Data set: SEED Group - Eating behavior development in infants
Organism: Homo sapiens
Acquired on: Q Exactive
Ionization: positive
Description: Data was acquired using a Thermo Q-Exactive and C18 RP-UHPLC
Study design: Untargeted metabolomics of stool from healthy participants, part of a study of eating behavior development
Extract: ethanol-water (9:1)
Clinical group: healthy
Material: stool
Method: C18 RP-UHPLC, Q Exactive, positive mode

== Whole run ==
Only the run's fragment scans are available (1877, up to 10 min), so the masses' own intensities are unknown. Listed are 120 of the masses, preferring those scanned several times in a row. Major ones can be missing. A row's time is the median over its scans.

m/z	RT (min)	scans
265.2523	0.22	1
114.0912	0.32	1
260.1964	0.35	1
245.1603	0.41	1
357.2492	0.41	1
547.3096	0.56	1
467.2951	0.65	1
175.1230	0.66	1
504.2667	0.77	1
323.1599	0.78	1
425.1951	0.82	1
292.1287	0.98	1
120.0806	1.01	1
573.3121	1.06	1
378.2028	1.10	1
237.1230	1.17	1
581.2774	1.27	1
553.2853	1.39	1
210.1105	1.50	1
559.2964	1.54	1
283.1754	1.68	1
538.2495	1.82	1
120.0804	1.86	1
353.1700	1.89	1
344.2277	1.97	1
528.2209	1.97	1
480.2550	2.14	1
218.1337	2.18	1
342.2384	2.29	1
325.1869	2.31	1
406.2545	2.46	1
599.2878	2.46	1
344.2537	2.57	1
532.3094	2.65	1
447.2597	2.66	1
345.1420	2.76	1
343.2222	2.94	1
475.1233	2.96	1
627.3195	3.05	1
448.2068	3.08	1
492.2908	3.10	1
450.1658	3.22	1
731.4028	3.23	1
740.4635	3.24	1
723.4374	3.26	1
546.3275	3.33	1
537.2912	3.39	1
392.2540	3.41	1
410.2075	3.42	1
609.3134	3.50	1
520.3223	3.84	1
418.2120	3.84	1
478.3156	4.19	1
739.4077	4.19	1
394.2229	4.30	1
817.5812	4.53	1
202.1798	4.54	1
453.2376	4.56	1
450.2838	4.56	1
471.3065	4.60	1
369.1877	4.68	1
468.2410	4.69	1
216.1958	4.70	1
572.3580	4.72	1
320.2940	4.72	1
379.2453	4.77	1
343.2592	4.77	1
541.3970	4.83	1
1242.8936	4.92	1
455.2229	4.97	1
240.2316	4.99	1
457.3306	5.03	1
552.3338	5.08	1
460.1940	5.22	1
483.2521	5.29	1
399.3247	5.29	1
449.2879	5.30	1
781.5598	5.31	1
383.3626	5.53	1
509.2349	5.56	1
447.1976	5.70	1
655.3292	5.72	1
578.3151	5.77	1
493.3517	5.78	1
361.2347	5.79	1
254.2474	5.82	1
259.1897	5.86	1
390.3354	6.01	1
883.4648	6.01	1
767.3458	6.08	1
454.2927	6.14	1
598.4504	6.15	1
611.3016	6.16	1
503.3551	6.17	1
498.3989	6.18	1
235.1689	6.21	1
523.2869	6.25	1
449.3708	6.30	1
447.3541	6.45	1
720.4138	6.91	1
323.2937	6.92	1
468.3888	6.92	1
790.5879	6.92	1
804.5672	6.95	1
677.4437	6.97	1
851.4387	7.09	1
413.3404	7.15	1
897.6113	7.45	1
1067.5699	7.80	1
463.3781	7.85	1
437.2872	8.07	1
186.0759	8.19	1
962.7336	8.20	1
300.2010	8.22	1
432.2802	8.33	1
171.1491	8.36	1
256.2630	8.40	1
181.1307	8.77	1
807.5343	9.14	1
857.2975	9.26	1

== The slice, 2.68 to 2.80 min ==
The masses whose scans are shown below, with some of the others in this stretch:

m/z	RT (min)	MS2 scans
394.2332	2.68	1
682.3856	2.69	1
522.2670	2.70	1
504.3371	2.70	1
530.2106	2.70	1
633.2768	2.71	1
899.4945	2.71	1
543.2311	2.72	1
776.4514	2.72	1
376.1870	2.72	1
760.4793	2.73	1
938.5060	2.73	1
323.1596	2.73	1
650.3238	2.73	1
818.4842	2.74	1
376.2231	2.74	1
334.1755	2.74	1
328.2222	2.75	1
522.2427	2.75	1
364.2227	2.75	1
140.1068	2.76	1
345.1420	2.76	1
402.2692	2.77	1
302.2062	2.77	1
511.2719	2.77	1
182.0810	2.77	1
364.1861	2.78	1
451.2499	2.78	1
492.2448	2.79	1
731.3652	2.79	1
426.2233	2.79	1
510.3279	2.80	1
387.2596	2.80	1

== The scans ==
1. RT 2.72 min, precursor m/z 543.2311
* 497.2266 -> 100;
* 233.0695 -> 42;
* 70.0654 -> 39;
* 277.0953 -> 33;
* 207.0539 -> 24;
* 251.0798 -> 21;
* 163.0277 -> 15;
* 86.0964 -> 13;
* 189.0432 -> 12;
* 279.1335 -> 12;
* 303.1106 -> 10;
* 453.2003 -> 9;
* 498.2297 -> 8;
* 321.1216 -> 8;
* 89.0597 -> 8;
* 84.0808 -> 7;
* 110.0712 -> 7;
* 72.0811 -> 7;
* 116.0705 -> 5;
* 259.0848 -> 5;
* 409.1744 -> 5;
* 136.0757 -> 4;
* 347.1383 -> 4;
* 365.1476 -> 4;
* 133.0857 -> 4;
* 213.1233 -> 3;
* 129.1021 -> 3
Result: Best ion formula, uncertain: C26H36N2NaO9+. Another ion of the same compound would help confirm this. (p = 0.66).
Peak formulas, by exact mass: 70.0654 = C4H8N+; 72.0811 = C4H10N+; 84.0808 = C5H10N+; 86.0964 = C5H12N+; 89.0597 = C4H9O2+; 116.0705 = C5H10NO2+; 136.0757 = C8H10NO+; 233.0695 = C13H10N2NaO+; 251.0798 = C13H12N2NaO2+; 259.0848 = C15H12N2NaO+; 277.0953 = C15H14N2NaO2+; 279.1335 = C14H19N2O4+; 303.1106 = C17H16N2NaO2+; 321.1216 = C17H18N2NaO3+; 497.2266 = C25H34N2NaO7+ loss of CH2O2

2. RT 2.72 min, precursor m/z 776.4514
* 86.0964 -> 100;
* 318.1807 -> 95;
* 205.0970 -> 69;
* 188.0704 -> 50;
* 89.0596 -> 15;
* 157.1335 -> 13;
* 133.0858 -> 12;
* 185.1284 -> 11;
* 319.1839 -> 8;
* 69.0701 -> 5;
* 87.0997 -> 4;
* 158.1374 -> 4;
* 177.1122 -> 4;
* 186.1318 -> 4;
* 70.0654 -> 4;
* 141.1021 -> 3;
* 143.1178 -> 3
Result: Small ions: 157.1335 C8H17N2O+, 133.0858 C6H13O3+, 89.0596 C4H9O2+, 86.0964 C5H12N+, 69.0701 C5H9+.

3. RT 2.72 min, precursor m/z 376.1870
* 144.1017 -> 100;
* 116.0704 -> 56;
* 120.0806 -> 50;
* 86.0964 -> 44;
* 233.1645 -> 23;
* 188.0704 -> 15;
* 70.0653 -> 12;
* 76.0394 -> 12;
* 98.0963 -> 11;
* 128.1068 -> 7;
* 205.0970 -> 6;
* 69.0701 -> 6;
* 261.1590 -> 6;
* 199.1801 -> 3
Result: Best ion formula, uncertain: C19H26N3O5+. (p = 0.51).
Peak formulas, by exact mass: 69.0701 = C5H9+; 70.0653 = C4H8N+; 76.0394 = C2H6NO2+; 86.0964 = C5H12N+; 98.0963 = C6H12N+; 116.0704 = C5H10NO2+; 120.0806 = C8H10N+; 128.1068 = C7H14NO+; 144.1017 = C7H14NO2+; 188.0704 = C11H10NO2+; 205.0970 = C11H13N2O2+; 233.1645 = C14H21N2O+; 261.1590 = C15H21N2O2+

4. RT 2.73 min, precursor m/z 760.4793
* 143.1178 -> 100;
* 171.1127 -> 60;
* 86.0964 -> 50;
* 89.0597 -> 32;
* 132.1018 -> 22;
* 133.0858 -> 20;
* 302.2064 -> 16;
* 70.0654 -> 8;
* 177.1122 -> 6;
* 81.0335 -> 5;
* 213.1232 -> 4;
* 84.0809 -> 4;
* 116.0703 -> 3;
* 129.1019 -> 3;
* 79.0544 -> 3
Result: Small ions: 171.1127 C8H15N2O2+, 143.1178 C7H15N2O+, 133.0858 C6H13O3+, 132.1018 C6H14NO2+, 89.0597 C4H9O2+, 86.0964 C5H12N+, 70.0654 C4H8N+.

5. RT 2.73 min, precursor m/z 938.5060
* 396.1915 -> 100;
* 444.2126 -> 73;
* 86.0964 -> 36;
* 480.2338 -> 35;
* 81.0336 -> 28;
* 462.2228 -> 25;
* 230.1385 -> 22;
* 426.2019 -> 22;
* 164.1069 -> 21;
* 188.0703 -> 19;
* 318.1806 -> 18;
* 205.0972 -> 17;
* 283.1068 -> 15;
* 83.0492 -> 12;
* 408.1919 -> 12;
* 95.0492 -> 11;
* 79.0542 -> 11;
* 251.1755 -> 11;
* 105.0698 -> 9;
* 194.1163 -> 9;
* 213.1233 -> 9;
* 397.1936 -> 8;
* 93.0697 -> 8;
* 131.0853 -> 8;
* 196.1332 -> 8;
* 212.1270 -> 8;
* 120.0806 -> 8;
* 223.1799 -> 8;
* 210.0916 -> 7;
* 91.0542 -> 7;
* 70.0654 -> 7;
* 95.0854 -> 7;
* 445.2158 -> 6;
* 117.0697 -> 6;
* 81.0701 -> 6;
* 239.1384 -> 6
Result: Small ions: 164.1069 C10H14NO+, 131.0853 C10H11+, 120.0806 C8H10N+, 117.0697 C9H9+, 105.0698 C8H9+, 95.0854 C7H11+, 95.0492 C6H7O+, 93.0697 C7H9+, 91.0542 C7H7+, 86.0964 C5H12N+, 83.0492 C5H7O+, 81.0701 C6H9+, 81.0336 C5H5O+, 79.0542 C6H7+, 70.0654 C4H8N+.

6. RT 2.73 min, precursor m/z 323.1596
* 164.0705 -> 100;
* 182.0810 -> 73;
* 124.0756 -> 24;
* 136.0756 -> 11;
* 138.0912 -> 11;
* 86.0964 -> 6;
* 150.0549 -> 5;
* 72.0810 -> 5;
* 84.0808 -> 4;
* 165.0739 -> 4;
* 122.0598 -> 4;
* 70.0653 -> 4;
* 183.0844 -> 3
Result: Best ion formula, uncertain: C16H23N2O5+. (p = 0.51).
Peak formulas, by exact mass: 72.0810 = C4H10N+; 84.0808 = C5H10N+; 86.0964 = C5H12N+; 124.0756 = C7H10NO+; 136.0756 = C8H10NO+; 138.0912 = C8H12NO+; 150.0549 = C8H8NO2+; 164.0705 = C9H10NO2+; 182.0810 = C9H12NO3+

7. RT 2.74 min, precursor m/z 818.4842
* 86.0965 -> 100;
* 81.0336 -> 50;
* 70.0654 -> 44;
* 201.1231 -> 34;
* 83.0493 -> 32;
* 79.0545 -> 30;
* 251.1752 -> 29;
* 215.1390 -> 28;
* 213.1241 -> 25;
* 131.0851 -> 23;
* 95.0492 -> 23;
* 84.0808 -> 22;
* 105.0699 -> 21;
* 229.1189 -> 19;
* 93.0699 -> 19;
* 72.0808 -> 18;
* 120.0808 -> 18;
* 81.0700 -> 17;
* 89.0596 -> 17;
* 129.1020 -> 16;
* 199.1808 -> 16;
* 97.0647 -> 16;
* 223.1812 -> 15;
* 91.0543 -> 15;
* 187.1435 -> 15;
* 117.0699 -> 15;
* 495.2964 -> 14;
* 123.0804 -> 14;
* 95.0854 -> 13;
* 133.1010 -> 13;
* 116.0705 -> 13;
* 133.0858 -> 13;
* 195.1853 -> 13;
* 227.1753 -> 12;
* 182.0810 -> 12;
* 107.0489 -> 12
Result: Small ions: 133.1010 C10H13+, 133.0858 C6H13O3+, 131.0851 C10H11+, 123.0804 C8H11O+, 120.0808 C8H10N+, 117.0699 C9H9+, 116.0705 C5H10NO2+, 105.0699 C8H9+, 97.0647 C6H9O+, 95.0854 C7H11+, 95.0492 C6H7O+, 93.0699 C7H9+, 91.0543 C7H7+, 89.0596 C4H9O2+, 86.0965 C5H12N+, 84.0808 C5H10N+, 83.0493 C5H7O+, 81.0700 C6H9+, 81.0336 C5H5O+, 79.0545 C6H7+, 72.0808 C4H10N+, 70.0654 C4H8N+.

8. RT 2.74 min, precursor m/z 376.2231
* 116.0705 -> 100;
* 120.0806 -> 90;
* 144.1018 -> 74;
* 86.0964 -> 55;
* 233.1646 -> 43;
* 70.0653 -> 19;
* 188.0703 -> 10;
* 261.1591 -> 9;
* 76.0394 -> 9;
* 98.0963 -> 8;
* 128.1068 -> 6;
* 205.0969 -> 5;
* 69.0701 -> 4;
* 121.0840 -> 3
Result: [M+H]+ of C20H29N3O4; a weak lead is Ile-Phe-Pro, CCC(C)C(N)C(=O)NC(Cc1ccccc1)C(=O)N1CCCC1C(=O)O or something close to it. (p = 0.51).
Peak formulas, by exact mass: 69.0701 = C5H9+; 70.0653 = C4H8N+; 76.0394 = C2H6NO2+; 86.0964 = C5H12N+; 98.0963 = C6H12N+; 116.0705 = C5H10NO2+; 120.0806 = C8H10N+; 128.1068 = C7H14NO+; 144.1018 = C7H14NO2+; 188.0703 = C11H10NO2+; 205.0969 = C11H13N2O2+; 233.1646 = C14H21N2O+; 261.1591 = C15H21N2O2+

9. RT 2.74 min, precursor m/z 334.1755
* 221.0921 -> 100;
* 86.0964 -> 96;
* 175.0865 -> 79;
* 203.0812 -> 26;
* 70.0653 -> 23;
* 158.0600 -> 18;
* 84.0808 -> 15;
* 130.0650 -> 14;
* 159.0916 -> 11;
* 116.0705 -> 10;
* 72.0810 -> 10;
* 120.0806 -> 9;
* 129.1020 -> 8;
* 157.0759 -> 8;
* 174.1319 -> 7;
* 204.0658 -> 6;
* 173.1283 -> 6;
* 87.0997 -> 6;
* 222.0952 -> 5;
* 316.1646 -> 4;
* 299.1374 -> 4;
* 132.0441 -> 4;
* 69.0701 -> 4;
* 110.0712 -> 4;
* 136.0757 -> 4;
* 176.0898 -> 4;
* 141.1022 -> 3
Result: Ion C17H24N3O4+, likely [M+H]+ of C17H23N3O4; structure open. (p = 0.94).
Structure candidates for C17H23N3O4 [M+H]+, most likely first: 11% CC(C)CC(N)C(=O)NC(CC1C(=O)Nc2ccccc21)C(=O)O (in silico); 89% something else
Peak formulas, by exact mass: 70.0653 = C4H8N+; 72.0810 = C4H10N+; 84.0808 = C5H10N+; 86.0964 = C5H12N+; 116.0705 = C5H10NO2+; 120.0806 = C8H10N+; 129.1020 = C6H13N2O+; 130.0650 = C9H8N+; 157.0759 = C10H9N2+; 158.0600 = C10H8NO+; 159.0916 = C10H11N2+; 173.1283 = C8H17N2O2+; 175.0865 = C10H11N2O+; 203.0812 = C11H11N2O2+; 204.0658 = C11H10NO3+; 221.0921 = C11H13N2O3+; 316.1646 = C17H22N3O3+ loss of H2O

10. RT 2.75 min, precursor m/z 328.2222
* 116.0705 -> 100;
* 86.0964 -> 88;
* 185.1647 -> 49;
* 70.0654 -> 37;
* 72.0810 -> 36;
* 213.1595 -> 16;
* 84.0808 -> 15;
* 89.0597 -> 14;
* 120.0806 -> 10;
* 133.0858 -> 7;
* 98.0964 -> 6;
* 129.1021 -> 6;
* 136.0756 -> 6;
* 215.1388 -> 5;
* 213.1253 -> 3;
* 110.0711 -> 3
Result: Ion C16H30N3O4+, likely [M+H]+ of C16H29N3O4; structure open. (p = 0.96). Class: Carboxylic acids and derivatives.
Structure candidates for C16H29N3O4 [M+H]+, most likely first: 10% Ile-Val-Pro, CCC(C)C(N)C(=O)NC(C(=O)N1CCCC1C(=O)O)C(C)C; 8% Val-Ile-Pro, CCC(C)C(NC(=O)C(N)C(C)C)C(=O)N1CCCC1C(=O)O; 6% Leu-Val-Pro, CC(C)CC(N)C(=O)NC(C(=O)N1CCCC1C(=O)O)C(C)C; 4% Val-Leu-Pro, CC(C)CC(NC(=O)C(N)C(C)C)C(=O)N1CCCC1C(=O)O; 72% something else
Peak formulas, by exact mass: 70.0654 = C4H8N+; 72.0810 = C4H10N+; 84.0808 = C5H10N+; 86.0964 = C5H12N+; 98.0964 = C6H12N+; 116.0705 = C5H10NO2+; 120.0806 = C8H10N+; 129.1021 = C6H13N2O+; 136.0756 = C8H10NO+; 185.1647 = C10H21N2O+; 213.1595 = C11H21N2O2+; 215.1388 = C10H19N2O3+

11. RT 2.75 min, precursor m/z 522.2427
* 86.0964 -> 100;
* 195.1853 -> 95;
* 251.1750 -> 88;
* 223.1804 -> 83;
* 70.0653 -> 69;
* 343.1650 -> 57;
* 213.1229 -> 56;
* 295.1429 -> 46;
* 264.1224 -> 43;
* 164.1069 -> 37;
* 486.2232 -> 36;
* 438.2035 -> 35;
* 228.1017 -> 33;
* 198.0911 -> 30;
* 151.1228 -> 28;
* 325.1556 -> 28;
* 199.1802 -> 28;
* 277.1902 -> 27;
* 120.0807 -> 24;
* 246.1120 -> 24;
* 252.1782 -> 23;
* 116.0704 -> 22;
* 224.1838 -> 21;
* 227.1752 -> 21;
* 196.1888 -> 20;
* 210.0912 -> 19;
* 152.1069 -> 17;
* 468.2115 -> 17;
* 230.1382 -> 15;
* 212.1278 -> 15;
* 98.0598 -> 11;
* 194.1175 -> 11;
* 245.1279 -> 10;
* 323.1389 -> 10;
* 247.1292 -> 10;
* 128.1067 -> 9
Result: Ion C25H36N3O9+, likely [M+H]+ of C25H35N3O9; structure open. A better scan would help confirm this. (p = 0.83).
Structure candidates for C25H35N3O9 [M+H]+, most likely first: 12% O=C(CNC(Cc1ccccc1)C(=O)N1CCCC1C(=O)N1CCCC1C(=O)O)C(O)C(O)C(O)CO (in silico); 3% O=C(O)C1CCCN1C(=O)C1CCCN1C(=O)C(Cc1ccccc1)NCC1(O)OC(CO)C(O)C1O (in silico); 85% something else
Peak formulas, by exact mass: 70.0653 = C4H8N+; 86.0964 = C5H12N+; 98.0598 = C5H8NO+; 116.0704 = C5H10NO2+; 120.0807 = C8H10N+; 128.1067 = C7H14NO+; 151.1228 = C9H15N2+; 152.1069 = C9H14NO+; 164.1069 = C10H14NO+; 194.1175 = C11H16NO2+; 195.1853 = C12H23N2+; 198.0911 = C13H12NO+; 199.1802 = C11H23N2O+; 210.0912 = C14H12NO+; 212.1278 = C11H18NO3+; 213.1229 = C10H17N2O3+; 223.1804 = C13H23N2O+; 227.1752 = C12H23N2O2+; 228.1017 = C14H14NO2+; 230.1382 = C11H20NO4+; 245.1279 = C14H17N2O2+; 246.1120 = C14H16NO3+; 247.1292 = C10H19N2O5+; 251.1750 = C14H23N2O2+; 264.1224 = C14H18NO4+; 277.1902 = C16H25N2O2+; 295.1429 = C18H19N2O2+; 325.1556 = C19H21N2O3+; 343.1650 = C19H23N2O4+; 438.2035 = C24H28N3O5+; 468.2115 = C25H30N3O6+ loss of 3 H2O; 486.2232 = C25H32N3O7+ loss of 2 H2O

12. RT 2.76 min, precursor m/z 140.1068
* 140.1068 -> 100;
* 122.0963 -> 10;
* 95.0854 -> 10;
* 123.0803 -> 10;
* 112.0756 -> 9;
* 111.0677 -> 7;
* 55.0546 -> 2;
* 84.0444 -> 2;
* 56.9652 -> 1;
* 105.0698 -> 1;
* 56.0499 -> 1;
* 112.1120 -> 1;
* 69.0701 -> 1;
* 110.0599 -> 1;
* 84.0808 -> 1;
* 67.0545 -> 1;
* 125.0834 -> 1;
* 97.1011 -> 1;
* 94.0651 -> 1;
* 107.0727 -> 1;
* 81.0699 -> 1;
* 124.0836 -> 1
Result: Ion formula C8H14NO+; adduct and structure open. (p = 0.99).
Peak formulas, by exact mass: 55.0546 = C4H7+ loss of C4H7NO; 56.0499 = C3H6N+ loss of C5H8O; 67.0545 = C5H7+ loss of C3H7NO; 69.0701 = C5H9+ loss of C3H5NO; 81.0699 = C6H9+ loss of C2H5NO; 84.0444 = C4H6NO+ loss of C4H8; 84.0808 = C5H10N+ loss of C3H4O; 94.0651 = C6H8N+ loss of C2H6O; 95.0854 = C7H11+ loss of CH3NO; 97.1011 = C7H13+ loss of HNCO; 105.0698 = C8H9+ loss of H2O + NH3; 110.0599 = C6H8NO+ loss of C2H6; 112.0756 = C6H10NO+ loss of C2H4; 112.1120 = C7H14N+ loss of CO; 122.0963 = C8H12N+ loss of H2O; 123.0803 = C8H11O+ loss of NH3; 140.1068 = C8H14NO+ precursor

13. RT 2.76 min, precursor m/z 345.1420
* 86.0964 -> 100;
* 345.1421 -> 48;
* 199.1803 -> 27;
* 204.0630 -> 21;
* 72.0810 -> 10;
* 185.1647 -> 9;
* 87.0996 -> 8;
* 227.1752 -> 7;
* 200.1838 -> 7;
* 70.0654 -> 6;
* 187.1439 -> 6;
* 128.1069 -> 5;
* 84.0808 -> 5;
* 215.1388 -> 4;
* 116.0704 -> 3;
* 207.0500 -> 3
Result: Best ion formula, uncertain: C18H21N2O5+. This spectrum alone may not be enough to confirm it. (p = 0.63).
Structure candidates for C18H20N2O5 [M+H]+, most likely first: 46% Tyr-Tyr, NC(Cc1ccc(O)cc1)C(=O)NC(Cc1ccc(O)cc1)C(=O)O; 54% something else
Peak formulas, by exact mass: 70.0654 = C4H8N+; 72.0810 = C4H10N+; 84.0808 = C5H10N+; 86.0964 = C5H12N+; 128.1069 = C7H14NO+; 345.1421 = C18H21N2O5+ precursor

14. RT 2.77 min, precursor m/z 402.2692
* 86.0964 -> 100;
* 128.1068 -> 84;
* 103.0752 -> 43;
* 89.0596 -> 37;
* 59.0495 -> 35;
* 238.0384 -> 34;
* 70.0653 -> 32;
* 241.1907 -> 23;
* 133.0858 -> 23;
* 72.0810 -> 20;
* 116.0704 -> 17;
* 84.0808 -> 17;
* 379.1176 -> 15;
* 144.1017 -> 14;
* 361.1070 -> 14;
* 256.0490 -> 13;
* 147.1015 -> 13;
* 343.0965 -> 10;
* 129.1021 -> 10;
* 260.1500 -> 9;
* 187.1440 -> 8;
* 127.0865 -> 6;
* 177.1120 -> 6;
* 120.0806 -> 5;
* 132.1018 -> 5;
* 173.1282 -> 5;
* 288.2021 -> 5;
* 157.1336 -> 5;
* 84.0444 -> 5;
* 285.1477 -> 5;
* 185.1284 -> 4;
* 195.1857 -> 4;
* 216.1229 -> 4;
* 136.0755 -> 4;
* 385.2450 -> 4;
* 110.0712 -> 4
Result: Ion formula C17H40NO9+; adduct and structure open. (p = 0.97). Class: Organooxygen compounds. A better scan would help confirm this.
Peak formulas, by exact mass: 59.0495 = C3H7O+; 89.0596 = C4H9O2+; 103.0752 = C5H11O2+; 133.0858 = C6H13O3+; 147.1015 = C7H15O3+; 177.1120 = C8H17O4+; 216.1229 = C10H18NO4+

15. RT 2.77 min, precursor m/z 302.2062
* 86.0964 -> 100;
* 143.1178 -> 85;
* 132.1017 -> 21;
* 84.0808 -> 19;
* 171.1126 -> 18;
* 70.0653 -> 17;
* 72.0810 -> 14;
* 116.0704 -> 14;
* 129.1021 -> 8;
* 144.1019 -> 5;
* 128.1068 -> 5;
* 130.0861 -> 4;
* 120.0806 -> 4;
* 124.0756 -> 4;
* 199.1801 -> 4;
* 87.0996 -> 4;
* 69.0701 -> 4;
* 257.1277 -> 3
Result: Ion C14H28N3O4+, likely [M+H]+ of C14H27N3O4; structure open. (p = 0.97).
Peak formulas, by exact mass: 70.0653 = C4H8N+; 72.0810 = C4H10N+; 84.0808 = C5H10N+; 86.0964 = C5H12N+; 116.0704 = C5H10NO2+; 120.0806 = C8H10N+; 124.0756 = C7H10NO+; 128.1068 = C7H14NO+; 129.1021 = C6H13N2O+; 130.0861 = C6H12NO2+; 132.1017 = C6H14NO2+; 143.1178 = C7H15N2O+; 144.1019 = C7H14NO2+; 171.1126 = C8H15N2O2+; 199.1801 = C11H23N2O+

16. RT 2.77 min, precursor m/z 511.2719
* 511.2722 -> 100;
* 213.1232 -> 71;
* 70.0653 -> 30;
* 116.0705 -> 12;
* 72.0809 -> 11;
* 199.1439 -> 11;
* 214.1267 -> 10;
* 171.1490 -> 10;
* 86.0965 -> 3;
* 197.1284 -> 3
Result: Small ions: 116.0705 C5H10NO2+, 72.0809 C4H10N+, 70.0653 C4H8N+.

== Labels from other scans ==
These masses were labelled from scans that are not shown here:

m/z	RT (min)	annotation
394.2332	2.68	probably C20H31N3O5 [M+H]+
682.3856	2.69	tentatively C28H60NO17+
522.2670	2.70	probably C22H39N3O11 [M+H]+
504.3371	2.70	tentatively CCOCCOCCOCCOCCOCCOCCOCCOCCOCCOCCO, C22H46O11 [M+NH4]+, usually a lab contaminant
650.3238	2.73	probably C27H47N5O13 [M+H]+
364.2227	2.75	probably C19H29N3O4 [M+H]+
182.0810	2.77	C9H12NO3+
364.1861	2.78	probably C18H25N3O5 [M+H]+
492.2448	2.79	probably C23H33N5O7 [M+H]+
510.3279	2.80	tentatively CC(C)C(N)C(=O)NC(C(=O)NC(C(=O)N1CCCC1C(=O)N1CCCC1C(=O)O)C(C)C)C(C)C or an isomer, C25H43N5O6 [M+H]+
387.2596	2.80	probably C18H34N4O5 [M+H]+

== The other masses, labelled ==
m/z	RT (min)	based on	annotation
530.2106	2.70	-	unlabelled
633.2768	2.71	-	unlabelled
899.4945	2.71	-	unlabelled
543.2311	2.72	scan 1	tentatively C26H36N2NaO9+
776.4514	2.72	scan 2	unlabelled
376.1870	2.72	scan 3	tentatively C19H26N3O5+
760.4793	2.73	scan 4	unlabelled
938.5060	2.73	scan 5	unlabelled
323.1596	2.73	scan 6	tentatively C16H23N2O5+
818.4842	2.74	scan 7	unlabelled
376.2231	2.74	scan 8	tentatively Ile-Phe-Pro or an isomer, C20H29N3O4 [M+H]+
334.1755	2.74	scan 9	probably C17H23N3O4 [M+H]+
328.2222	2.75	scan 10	probably C16H29N3O4 [M+H]+
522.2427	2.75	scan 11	probably C25H35N3O9 [M+H]+
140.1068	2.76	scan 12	C8H14NO+
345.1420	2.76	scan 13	tentatively C18H21N2O5+
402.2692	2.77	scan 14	probably C17H40NO9+
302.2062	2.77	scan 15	probably C14H27N3O4 [M+H]+
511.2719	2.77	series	probably an ethoxylated polymer, in a series with steps of C2H4O
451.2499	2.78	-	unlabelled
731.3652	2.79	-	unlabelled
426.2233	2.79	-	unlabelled